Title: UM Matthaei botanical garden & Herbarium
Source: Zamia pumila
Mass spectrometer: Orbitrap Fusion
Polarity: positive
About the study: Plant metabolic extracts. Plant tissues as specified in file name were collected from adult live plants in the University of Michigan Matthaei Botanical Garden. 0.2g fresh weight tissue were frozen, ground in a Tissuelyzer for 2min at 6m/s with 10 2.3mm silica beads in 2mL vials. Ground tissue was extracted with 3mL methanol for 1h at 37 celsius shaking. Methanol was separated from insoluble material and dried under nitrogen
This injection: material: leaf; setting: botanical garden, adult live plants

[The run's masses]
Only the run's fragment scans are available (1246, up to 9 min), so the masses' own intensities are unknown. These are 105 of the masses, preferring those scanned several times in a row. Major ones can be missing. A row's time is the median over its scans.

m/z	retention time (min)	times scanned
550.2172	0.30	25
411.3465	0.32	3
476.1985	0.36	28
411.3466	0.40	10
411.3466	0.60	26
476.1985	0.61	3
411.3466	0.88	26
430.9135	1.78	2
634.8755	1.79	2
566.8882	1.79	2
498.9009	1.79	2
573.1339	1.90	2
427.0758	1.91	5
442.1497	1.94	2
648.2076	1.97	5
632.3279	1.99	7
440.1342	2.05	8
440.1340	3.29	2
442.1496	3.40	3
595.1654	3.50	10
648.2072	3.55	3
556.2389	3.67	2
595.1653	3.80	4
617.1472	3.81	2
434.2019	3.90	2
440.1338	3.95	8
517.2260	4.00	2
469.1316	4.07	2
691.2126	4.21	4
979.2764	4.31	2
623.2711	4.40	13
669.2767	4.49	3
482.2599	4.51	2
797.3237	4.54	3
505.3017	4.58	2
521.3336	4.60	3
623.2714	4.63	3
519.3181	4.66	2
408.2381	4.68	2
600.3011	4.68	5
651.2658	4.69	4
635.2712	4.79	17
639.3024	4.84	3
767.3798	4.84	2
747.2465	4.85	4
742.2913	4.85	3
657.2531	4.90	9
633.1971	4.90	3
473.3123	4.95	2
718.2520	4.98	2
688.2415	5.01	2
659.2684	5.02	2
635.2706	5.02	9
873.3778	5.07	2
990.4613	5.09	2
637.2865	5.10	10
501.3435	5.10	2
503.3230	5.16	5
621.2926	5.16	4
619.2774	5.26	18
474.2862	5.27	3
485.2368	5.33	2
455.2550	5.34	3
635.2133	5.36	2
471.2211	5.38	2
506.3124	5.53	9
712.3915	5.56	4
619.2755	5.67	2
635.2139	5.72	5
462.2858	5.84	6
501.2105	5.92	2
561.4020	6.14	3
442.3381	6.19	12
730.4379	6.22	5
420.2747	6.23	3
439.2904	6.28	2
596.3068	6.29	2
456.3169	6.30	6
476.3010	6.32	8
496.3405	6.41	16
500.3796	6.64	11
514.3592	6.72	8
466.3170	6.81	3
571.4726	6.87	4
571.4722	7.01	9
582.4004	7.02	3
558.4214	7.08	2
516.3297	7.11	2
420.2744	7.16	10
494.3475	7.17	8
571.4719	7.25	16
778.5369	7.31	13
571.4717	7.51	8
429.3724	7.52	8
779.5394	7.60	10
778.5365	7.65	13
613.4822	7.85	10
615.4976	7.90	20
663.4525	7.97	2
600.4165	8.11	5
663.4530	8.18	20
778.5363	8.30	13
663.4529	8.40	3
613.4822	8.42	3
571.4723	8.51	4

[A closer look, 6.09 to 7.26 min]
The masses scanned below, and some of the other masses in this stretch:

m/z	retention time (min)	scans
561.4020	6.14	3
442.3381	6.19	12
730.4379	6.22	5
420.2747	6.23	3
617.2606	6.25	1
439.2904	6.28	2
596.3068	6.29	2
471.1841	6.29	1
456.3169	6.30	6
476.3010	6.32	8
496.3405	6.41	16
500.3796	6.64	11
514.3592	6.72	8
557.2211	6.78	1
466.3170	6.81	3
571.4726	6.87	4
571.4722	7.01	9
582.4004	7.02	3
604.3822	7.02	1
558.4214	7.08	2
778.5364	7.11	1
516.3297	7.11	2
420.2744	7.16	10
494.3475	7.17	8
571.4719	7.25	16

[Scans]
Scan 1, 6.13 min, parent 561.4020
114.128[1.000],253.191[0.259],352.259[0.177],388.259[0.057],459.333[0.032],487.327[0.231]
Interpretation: Fragments with one fitting formula: 114.128 C7H16N+. Tentative formulas, best first: C31H53N4O5+ 0.10. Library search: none.

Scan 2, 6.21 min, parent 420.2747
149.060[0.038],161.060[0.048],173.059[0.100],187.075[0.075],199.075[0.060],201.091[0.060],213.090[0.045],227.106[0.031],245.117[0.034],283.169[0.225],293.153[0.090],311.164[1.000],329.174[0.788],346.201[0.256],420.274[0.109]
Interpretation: Tentative composition C24H38NO5+. Some main peaks are unassigned, so the spectrum may be mixed.

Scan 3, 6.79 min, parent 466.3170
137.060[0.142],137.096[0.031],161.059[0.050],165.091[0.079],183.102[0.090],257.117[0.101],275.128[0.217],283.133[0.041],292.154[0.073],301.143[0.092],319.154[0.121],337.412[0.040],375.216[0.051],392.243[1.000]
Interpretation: Tentative composition C26H44NO6+.
Peaks:
392.243 = C22H34NO5+ (C4H10O lost)
292.154 = C16H22NO4+
183.102 = C10H15O3+
165.091 = C10H13O2+
161.059 = C10H9O2+
137.060 = C8H9O2+

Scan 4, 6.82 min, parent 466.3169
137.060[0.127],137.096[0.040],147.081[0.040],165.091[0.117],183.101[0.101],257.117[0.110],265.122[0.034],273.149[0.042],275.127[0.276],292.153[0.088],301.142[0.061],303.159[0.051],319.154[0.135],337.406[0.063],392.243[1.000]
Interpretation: Tentative composition C26H44NO6+.
Peaks:
392.243 = C22H34NO5+ (C4H10O lost)
292.153 = C16H22NO4+
183.101 = C10H15O3+
165.091 = C10H13O2+
137.060 = C8H9O2+

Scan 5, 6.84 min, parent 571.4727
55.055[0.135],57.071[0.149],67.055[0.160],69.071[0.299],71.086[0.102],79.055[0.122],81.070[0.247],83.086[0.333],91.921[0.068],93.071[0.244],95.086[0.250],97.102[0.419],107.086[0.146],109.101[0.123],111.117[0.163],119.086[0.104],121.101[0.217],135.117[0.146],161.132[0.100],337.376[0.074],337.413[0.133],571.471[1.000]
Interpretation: Tentative composition C37H63O4+.
Peaks:
571.471 = C37H63O4+ precursor
161.132 = C12H17+
135.117 = C10H15+
121.101 = C9H13+
119.086 = C9H11+
111.117 = C8H15+
109.101 = C8H13+
107.086 = C8H11+
97.102 = C7H13+
95.086 = C7H11+
93.071 = C7H9+
83.086 = C6H11+
81.070 = C6H9+
79.055 = C6H7+
71.086 = C5H11+
69.071 = C5H9+
67.055 = C5H7+
57.071 = C4H9+
55.055 = C4H7+

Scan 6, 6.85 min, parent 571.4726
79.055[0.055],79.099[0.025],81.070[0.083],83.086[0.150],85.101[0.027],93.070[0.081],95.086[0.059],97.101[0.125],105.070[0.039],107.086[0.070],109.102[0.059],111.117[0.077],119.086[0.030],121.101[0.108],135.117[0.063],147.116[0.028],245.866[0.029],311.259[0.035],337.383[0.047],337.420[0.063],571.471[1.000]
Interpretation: Tentative composition C37H63O4+.
Peaks:
571.471 = C37H63O4+ precursor
337.383 = C24H49+
311.259 = C19H35O3+
135.117 = C10H15+
121.101 = C9H13+
119.086 = C9H11+
111.117 = C8H15+
109.102 = C8H13+
107.086 = C8H11+
105.070 = C8H9+
97.101 = C7H13+
95.086 = C7H11+
93.070 = C7H9+
85.101 = C6H13+
83.086 = C6H11+
81.070 = C6H9+
79.055 = C6H7+

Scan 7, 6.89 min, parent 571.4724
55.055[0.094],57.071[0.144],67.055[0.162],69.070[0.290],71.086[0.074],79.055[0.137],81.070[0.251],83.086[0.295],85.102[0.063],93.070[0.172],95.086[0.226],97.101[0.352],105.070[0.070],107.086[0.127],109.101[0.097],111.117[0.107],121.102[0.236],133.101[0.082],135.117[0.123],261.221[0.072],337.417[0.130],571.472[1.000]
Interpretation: Tentative composition C37H63O4+.
Peaks:
571.472 = C37H63O4+ precursor
261.221 = C18H29O+
135.117 = C10H15+
133.101 = C10H13+
121.102 = C9H13+
111.117 = C8H15+
109.101 = C8H13+
107.086 = C8H11+
105.070 = C8H9+
97.101 = C7H13+
95.086 = C7H11+
93.070 = C7H9+
85.102 = C6H13+
83.086 = C6H11+
81.070 = C6H9+
79.055 = C6H7+
71.086 = C5H11+
69.070 = C5H9+
67.055 = C5H7+
57.071 = C4H9+
55.055 = C4H7+

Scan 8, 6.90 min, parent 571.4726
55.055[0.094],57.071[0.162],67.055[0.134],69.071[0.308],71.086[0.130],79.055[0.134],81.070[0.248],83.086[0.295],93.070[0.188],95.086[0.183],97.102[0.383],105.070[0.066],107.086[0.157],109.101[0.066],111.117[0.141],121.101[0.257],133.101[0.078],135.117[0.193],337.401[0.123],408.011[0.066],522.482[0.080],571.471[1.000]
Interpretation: Tentative composition C37H63O4+.
Peaks:
571.471 = C37H63O4+ precursor
135.117 = C10H15+
133.101 = C10H13+
121.101 = C9H13+
111.117 = C8H15+
109.101 = C8H13+
107.086 = C8H11+
105.070 = C8H9+
97.102 = C7H13+
95.086 = C7H11+
93.070 = C7H9+
83.086 = C6H11+
81.070 = C6H9+
79.055 = C6H7+
71.086 = C5H11+
69.071 = C5H9+
67.055 = C5H7+
57.071 = C4H9+
55.055 = C4H7+

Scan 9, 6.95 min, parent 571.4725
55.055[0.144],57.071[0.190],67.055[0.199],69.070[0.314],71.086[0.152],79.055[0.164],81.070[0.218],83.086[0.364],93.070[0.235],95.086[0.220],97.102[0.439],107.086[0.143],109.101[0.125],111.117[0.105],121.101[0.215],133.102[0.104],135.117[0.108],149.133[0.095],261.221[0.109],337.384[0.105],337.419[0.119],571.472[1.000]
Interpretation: Tentative composition C37H63O4+.
Peaks:
571.472 = C37H63O4+ precursor
337.384 = C24H49+
261.221 = C18H29O+
149.133 = C11H17+
135.117 = C10H15+
133.102 = C10H13+
121.101 = C9H13+
111.117 = C8H15+
109.101 = C8H13+
107.086 = C8H11+
97.102 = C7H13+
95.086 = C7H11+
93.070 = C7H9+
83.086 = C6H11+
81.070 = C6H9+
79.055 = C6H7+
71.086 = C5H11+
69.070 = C5H9+
67.055 = C5H7+
57.071 = C4H9+
55.055 = C4H7+

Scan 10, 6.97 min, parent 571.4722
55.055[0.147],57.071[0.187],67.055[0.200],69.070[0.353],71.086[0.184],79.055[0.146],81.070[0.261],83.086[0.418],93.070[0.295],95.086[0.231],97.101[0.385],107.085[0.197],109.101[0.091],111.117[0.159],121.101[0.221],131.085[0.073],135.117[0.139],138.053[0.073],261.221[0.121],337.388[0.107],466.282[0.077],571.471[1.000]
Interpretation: Tentative composition C37H63O4+.
Peaks:
571.471 = C37H63O4+ precursor
261.221 = C18H29O+
135.117 = C10H15+
131.085 = C10H11+
121.101 = C9H13+
111.117 = C8H15+
109.101 = C8H13+
107.085 = C8H11+
97.101 = C7H13+
95.086 = C7H11+
93.070 = C7H9+
83.086 = C6H11+
81.070 = C6H9+
79.055 = C6H7+
71.086 = C5H11+
69.070 = C5H9+
67.055 = C5H7+
57.071 = C4H9+
55.055 = C4H7+

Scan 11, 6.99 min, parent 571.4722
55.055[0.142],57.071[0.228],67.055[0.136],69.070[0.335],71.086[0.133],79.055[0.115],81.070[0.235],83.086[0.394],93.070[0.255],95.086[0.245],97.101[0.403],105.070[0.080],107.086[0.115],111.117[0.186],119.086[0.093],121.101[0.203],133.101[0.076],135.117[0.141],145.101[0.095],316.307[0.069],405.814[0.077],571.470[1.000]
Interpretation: Tentative composition C37H63O4+.
Peaks:
571.470 = C37H63O4+ precursor
145.101 = C11H13+
135.117 = C10H15+
133.101 = C10H13+
121.101 = C9H13+
119.086 = C9H11+
111.117 = C8H15+
107.086 = C8H11+
105.070 = C8H9+
97.101 = C7H13+
95.086 = C7H11+
93.070 = C7H9+
83.086 = C6H11+
81.070 = C6H9+
79.055 = C6H7+
71.086 = C5H11+
69.070 = C5H9+
67.055 = C5H7+
57.071 = C4H9+
55.055 = C4H7+

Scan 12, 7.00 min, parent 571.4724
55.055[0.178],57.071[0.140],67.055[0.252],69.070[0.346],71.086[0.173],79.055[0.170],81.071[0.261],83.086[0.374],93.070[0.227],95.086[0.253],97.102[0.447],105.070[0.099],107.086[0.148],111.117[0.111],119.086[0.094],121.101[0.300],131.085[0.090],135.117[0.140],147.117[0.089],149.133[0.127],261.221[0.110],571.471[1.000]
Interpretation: Tentative composition C37H63O4+.
Peaks:
571.471 = C37H63O4+ precursor
261.221 = C18H29O+
149.133 = C11H17+
147.117 = C11H15+
135.117 = C10H15+
131.085 = C10H11+
121.101 = C9H13+
119.086 = C9H11+
111.117 = C8H15+
107.086 = C8H11+
105.070 = C8H9+
97.102 = C7H13+
95.086 = C7H11+
93.070 = C7H9+
83.086 = C6H11+
81.071 = C6H9+
79.055 = C6H7+
71.086 = C5H11+
69.070 = C5H9+
67.055 = C5H7+
57.071 = C4H9+
55.055 = C4H7+

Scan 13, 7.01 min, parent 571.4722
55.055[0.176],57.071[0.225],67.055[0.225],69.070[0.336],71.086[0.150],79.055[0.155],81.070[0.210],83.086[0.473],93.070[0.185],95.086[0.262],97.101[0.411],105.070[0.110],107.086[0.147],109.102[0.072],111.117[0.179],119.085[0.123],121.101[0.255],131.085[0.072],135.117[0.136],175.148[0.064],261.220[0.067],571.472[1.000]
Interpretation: Tentative composition C37H63O4+.
Peaks:
571.472 = C37H63O4+ precursor
175.148 = C13H19+
135.117 = C10H15+
131.085 = C10H11+
121.101 = C9H13+
119.085 = C9H11+
111.117 = C8H15+
109.102 = C8H13+
107.086 = C8H11+
105.070 = C8H9+
97.101 = C7H13+
95.086 = C7H11+
93.070 = C7H9+
83.086 = C6H11+
81.070 = C6H9+
79.055 = C6H7+
71.086 = C5H11+
69.070 = C5H9+
67.055 = C5H7+
57.071 = C4H9+
55.055 = C4H7+

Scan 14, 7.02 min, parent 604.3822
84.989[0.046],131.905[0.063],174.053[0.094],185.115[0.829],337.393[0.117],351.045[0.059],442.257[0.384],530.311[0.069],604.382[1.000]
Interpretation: Tentative formulas, best first: C32H55NNaO8+ 0.40. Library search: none.

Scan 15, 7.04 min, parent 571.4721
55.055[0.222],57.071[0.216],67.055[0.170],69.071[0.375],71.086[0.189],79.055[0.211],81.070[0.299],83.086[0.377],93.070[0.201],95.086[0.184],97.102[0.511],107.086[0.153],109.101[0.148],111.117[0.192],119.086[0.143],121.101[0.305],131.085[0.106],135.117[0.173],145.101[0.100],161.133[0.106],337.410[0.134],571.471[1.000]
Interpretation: Tentative composition C37H63O4+.
Peaks:
571.471 = C37H63O4+ precursor
161.133 = C12H17+
145.101 = C11H13+
135.117 = C10H15+
131.085 = C10H11+
121.101 = C9H13+
119.086 = C9H11+
111.117 = C8H15+
109.101 = C8H13+
107.086 = C8H11+
97.102 = C7H13+
95.086 = C7H11+
93.070 = C7H9+
83.086 = C6H11+
81.070 = C6H9+
79.055 = C6H7+
71.086 = C5H11+
69.071 = C5H9+
67.055 = C5H7+
57.071 = C4H9+
55.055 = C4H7+

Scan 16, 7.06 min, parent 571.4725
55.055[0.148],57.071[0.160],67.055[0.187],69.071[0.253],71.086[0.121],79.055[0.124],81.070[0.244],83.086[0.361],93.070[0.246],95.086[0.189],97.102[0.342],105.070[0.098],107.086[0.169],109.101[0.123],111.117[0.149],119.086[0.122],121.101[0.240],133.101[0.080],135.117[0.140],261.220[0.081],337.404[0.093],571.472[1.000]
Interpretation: Tentative composition C37H63O4+.
Peaks:
571.472 = C37H63O4+ precursor
261.220 = C18H29O+
135.117 = C10H15+
133.101 = C10H13+
121.101 = C9H13+
119.086 = C9H11+
111.117 = C8H15+
109.101 = C8H13+
107.086 = C8H11+
105.070 = C8H9+
97.102 = C7H13+
95.086 = C7H11+
93.070 = C7H9+
83.086 = C6H11+
81.070 = C6H9+
79.055 = C6H7+
71.086 = C5H11+
69.071 = C5H9+
67.055 = C5H7+
57.071 = C4H9+
55.055 = C4H7+

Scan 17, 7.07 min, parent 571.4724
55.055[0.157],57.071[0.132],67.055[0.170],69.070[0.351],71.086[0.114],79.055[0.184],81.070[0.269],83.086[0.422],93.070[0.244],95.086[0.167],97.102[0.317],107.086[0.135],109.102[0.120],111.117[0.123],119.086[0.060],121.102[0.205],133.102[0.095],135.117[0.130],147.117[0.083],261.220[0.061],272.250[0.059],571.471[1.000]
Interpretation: Tentative composition C37H63O4+.
Peaks:
571.471 = C37H63O4+ precursor
272.250 = C20H32+•
147.117 = C11H15+
135.117 = C10H15+
133.102 = C10H13+
121.102 = C9H13+
119.086 = C9H11+
111.117 = C8H15+
109.102 = C8H13+
107.086 = C8H11+
97.102 = C7H13+
95.086 = C7H11+
93.070 = C7H9+
83.086 = C6H11+
81.070 = C6H9+
79.055 = C6H7+
71.086 = C5H11+
69.070 = C5H9+
67.055 = C5H7+
57.071 = C4H9+
55.055 = C4H7+

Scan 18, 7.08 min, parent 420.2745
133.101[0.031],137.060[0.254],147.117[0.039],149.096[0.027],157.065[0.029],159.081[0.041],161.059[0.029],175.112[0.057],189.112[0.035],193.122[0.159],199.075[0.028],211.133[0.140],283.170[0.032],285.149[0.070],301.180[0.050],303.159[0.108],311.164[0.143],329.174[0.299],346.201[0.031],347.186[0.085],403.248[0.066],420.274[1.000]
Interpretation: Precursor loses NH3 to 403.248. Tentative formulas, best first: C24H38NO5+ 0.73. If C24H38NO5+: fragments: 403.248 C24H35O5+, 347.186 C20H27O5+, 346.201 C20H28NO4+, 303.159 C18H23O4+, 301.180 C19H25O3+, 211.133 C12H19O3+, 199.075 C13H11O2+, 193.122 C12H17O2+, 189.112 C9H17O4+, 175.112 C12H15O+, 161.059 C10H9O2+, 159.081 C11H11O+, 157.065 C11H9O+, 149.096 C10H13O+, 147.117 C11H15+, 137.060 C8H9O2+, 133.101 C10H13+. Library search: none.

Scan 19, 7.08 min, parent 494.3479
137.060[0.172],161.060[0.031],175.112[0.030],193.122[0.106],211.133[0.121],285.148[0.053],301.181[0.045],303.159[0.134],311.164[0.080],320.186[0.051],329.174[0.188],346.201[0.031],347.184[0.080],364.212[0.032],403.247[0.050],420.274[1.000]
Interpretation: Tentative composition C28H48NO6+.
Peaks:
420.274 = C24H38NO5+ (C4H10O lost)
320.186 = C18H26NO4+
211.133 = C12H19O3+
193.122 = C12H17O2+
137.060 = C8H9O2+

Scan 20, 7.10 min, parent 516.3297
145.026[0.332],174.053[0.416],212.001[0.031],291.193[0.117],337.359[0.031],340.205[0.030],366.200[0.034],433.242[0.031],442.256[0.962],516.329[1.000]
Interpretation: Tentative formulas, best first: C28H47NNaO6+ 0.10. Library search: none.

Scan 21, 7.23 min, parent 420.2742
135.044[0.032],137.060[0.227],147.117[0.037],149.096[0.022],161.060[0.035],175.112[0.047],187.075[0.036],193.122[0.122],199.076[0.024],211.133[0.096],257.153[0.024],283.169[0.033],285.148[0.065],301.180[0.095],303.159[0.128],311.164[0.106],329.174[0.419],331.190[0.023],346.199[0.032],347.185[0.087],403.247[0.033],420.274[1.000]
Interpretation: Fragments with one fitting formula: 147.117 C11H15+. No confident formula. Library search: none.

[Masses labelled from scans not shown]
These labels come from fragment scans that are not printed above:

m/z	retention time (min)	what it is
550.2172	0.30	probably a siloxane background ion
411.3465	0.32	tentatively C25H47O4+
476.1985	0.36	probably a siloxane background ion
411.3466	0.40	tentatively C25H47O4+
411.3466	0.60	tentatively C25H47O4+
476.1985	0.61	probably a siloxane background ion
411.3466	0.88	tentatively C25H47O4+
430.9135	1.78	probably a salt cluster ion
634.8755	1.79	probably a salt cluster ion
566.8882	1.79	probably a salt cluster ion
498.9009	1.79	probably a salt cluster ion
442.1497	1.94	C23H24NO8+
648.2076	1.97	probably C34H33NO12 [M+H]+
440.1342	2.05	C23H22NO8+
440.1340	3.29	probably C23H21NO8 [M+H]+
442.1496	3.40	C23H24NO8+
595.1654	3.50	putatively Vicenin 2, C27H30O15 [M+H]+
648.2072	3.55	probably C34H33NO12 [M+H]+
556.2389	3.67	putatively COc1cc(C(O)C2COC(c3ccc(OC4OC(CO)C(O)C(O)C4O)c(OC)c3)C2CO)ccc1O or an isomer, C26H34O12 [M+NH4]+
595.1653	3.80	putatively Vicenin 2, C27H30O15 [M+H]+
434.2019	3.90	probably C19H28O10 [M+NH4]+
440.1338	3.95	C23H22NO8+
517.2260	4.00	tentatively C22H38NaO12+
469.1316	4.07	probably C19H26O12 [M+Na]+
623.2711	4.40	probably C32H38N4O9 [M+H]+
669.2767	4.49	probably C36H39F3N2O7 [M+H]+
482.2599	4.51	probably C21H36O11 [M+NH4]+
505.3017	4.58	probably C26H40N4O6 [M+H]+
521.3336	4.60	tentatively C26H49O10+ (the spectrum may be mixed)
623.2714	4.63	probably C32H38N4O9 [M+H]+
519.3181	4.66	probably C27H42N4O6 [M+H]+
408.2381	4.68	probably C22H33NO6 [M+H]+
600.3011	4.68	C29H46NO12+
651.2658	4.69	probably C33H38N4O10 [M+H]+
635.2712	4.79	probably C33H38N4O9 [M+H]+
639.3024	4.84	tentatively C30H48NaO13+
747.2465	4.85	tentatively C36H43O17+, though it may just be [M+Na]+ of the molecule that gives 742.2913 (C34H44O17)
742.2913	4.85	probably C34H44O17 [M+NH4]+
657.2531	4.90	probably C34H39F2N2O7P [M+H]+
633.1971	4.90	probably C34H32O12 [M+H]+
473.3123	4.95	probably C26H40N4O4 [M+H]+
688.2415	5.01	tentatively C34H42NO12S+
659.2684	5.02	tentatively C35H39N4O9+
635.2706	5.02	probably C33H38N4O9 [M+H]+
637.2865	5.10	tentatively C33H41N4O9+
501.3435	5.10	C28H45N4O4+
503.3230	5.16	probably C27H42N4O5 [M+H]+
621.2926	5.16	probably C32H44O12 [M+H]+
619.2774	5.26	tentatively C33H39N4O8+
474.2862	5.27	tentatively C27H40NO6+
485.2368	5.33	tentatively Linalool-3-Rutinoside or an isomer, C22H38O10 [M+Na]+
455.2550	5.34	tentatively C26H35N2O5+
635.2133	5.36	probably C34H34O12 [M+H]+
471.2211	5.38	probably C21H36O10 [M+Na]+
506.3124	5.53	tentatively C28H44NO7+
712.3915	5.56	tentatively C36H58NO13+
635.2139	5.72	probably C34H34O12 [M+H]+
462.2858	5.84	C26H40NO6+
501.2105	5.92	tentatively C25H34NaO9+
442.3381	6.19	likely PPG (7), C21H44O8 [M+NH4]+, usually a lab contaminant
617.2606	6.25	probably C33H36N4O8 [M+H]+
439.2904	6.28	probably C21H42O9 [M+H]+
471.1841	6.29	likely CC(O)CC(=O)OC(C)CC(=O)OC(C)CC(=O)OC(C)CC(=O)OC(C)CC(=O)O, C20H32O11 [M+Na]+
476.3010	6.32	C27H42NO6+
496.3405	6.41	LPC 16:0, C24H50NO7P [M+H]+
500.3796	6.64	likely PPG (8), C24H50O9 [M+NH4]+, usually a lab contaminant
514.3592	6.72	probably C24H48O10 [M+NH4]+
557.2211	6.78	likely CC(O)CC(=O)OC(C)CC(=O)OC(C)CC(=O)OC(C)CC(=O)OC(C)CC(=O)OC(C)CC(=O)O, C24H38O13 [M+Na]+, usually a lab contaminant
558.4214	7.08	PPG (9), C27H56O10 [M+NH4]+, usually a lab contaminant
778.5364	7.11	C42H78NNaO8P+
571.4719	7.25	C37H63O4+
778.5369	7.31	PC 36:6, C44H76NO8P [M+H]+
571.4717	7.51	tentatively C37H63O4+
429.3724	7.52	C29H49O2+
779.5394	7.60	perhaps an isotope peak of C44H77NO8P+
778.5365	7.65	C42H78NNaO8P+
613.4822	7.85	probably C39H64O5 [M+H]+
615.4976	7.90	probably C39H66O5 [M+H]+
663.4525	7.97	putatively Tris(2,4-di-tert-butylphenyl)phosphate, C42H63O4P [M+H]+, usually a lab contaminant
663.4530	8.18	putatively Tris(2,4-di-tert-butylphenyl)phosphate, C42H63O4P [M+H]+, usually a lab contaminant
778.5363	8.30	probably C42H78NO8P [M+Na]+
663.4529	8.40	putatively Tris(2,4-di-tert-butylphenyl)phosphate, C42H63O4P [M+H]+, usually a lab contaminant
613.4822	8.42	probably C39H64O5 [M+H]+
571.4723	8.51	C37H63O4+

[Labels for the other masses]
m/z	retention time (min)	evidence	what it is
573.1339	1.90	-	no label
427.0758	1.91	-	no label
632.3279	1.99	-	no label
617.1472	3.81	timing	probably [M+Na]+ of the molecule that gives 595.1653 (putatively Vicenin 2)
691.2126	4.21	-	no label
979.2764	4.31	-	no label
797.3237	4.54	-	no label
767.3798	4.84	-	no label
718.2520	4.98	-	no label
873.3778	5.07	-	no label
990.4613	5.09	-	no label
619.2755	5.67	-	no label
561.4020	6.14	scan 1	no label
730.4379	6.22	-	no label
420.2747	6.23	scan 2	tentatively C24H38NO5+ (the spectrum may be mixed)
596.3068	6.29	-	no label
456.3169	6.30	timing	probably [M+NH4]+ of the molecule that gives 439.2904 (C21H42O9)
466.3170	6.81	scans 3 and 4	tentatively C26H44NO6+
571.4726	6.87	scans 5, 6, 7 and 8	tentatively C37H63O4+
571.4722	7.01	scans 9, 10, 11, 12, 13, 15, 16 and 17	tentatively C37H63O4+
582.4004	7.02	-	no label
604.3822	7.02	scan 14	no label
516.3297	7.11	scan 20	no label
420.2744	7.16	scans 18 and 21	no label
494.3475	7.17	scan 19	tentatively C28H48NO6+
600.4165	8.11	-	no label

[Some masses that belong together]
- At 3.80 min, 2 masses probably come from one molecule, putatively Vicenin 2 (C27H30O15): 595.1653 [M+H]+ and 617.1472 [M+Na]+.
- At 6.28 min, 2 masses probably come from one molecule, C21H42O9: 439.2904 [M+H]+ and 456.3169 [M+NH4]+.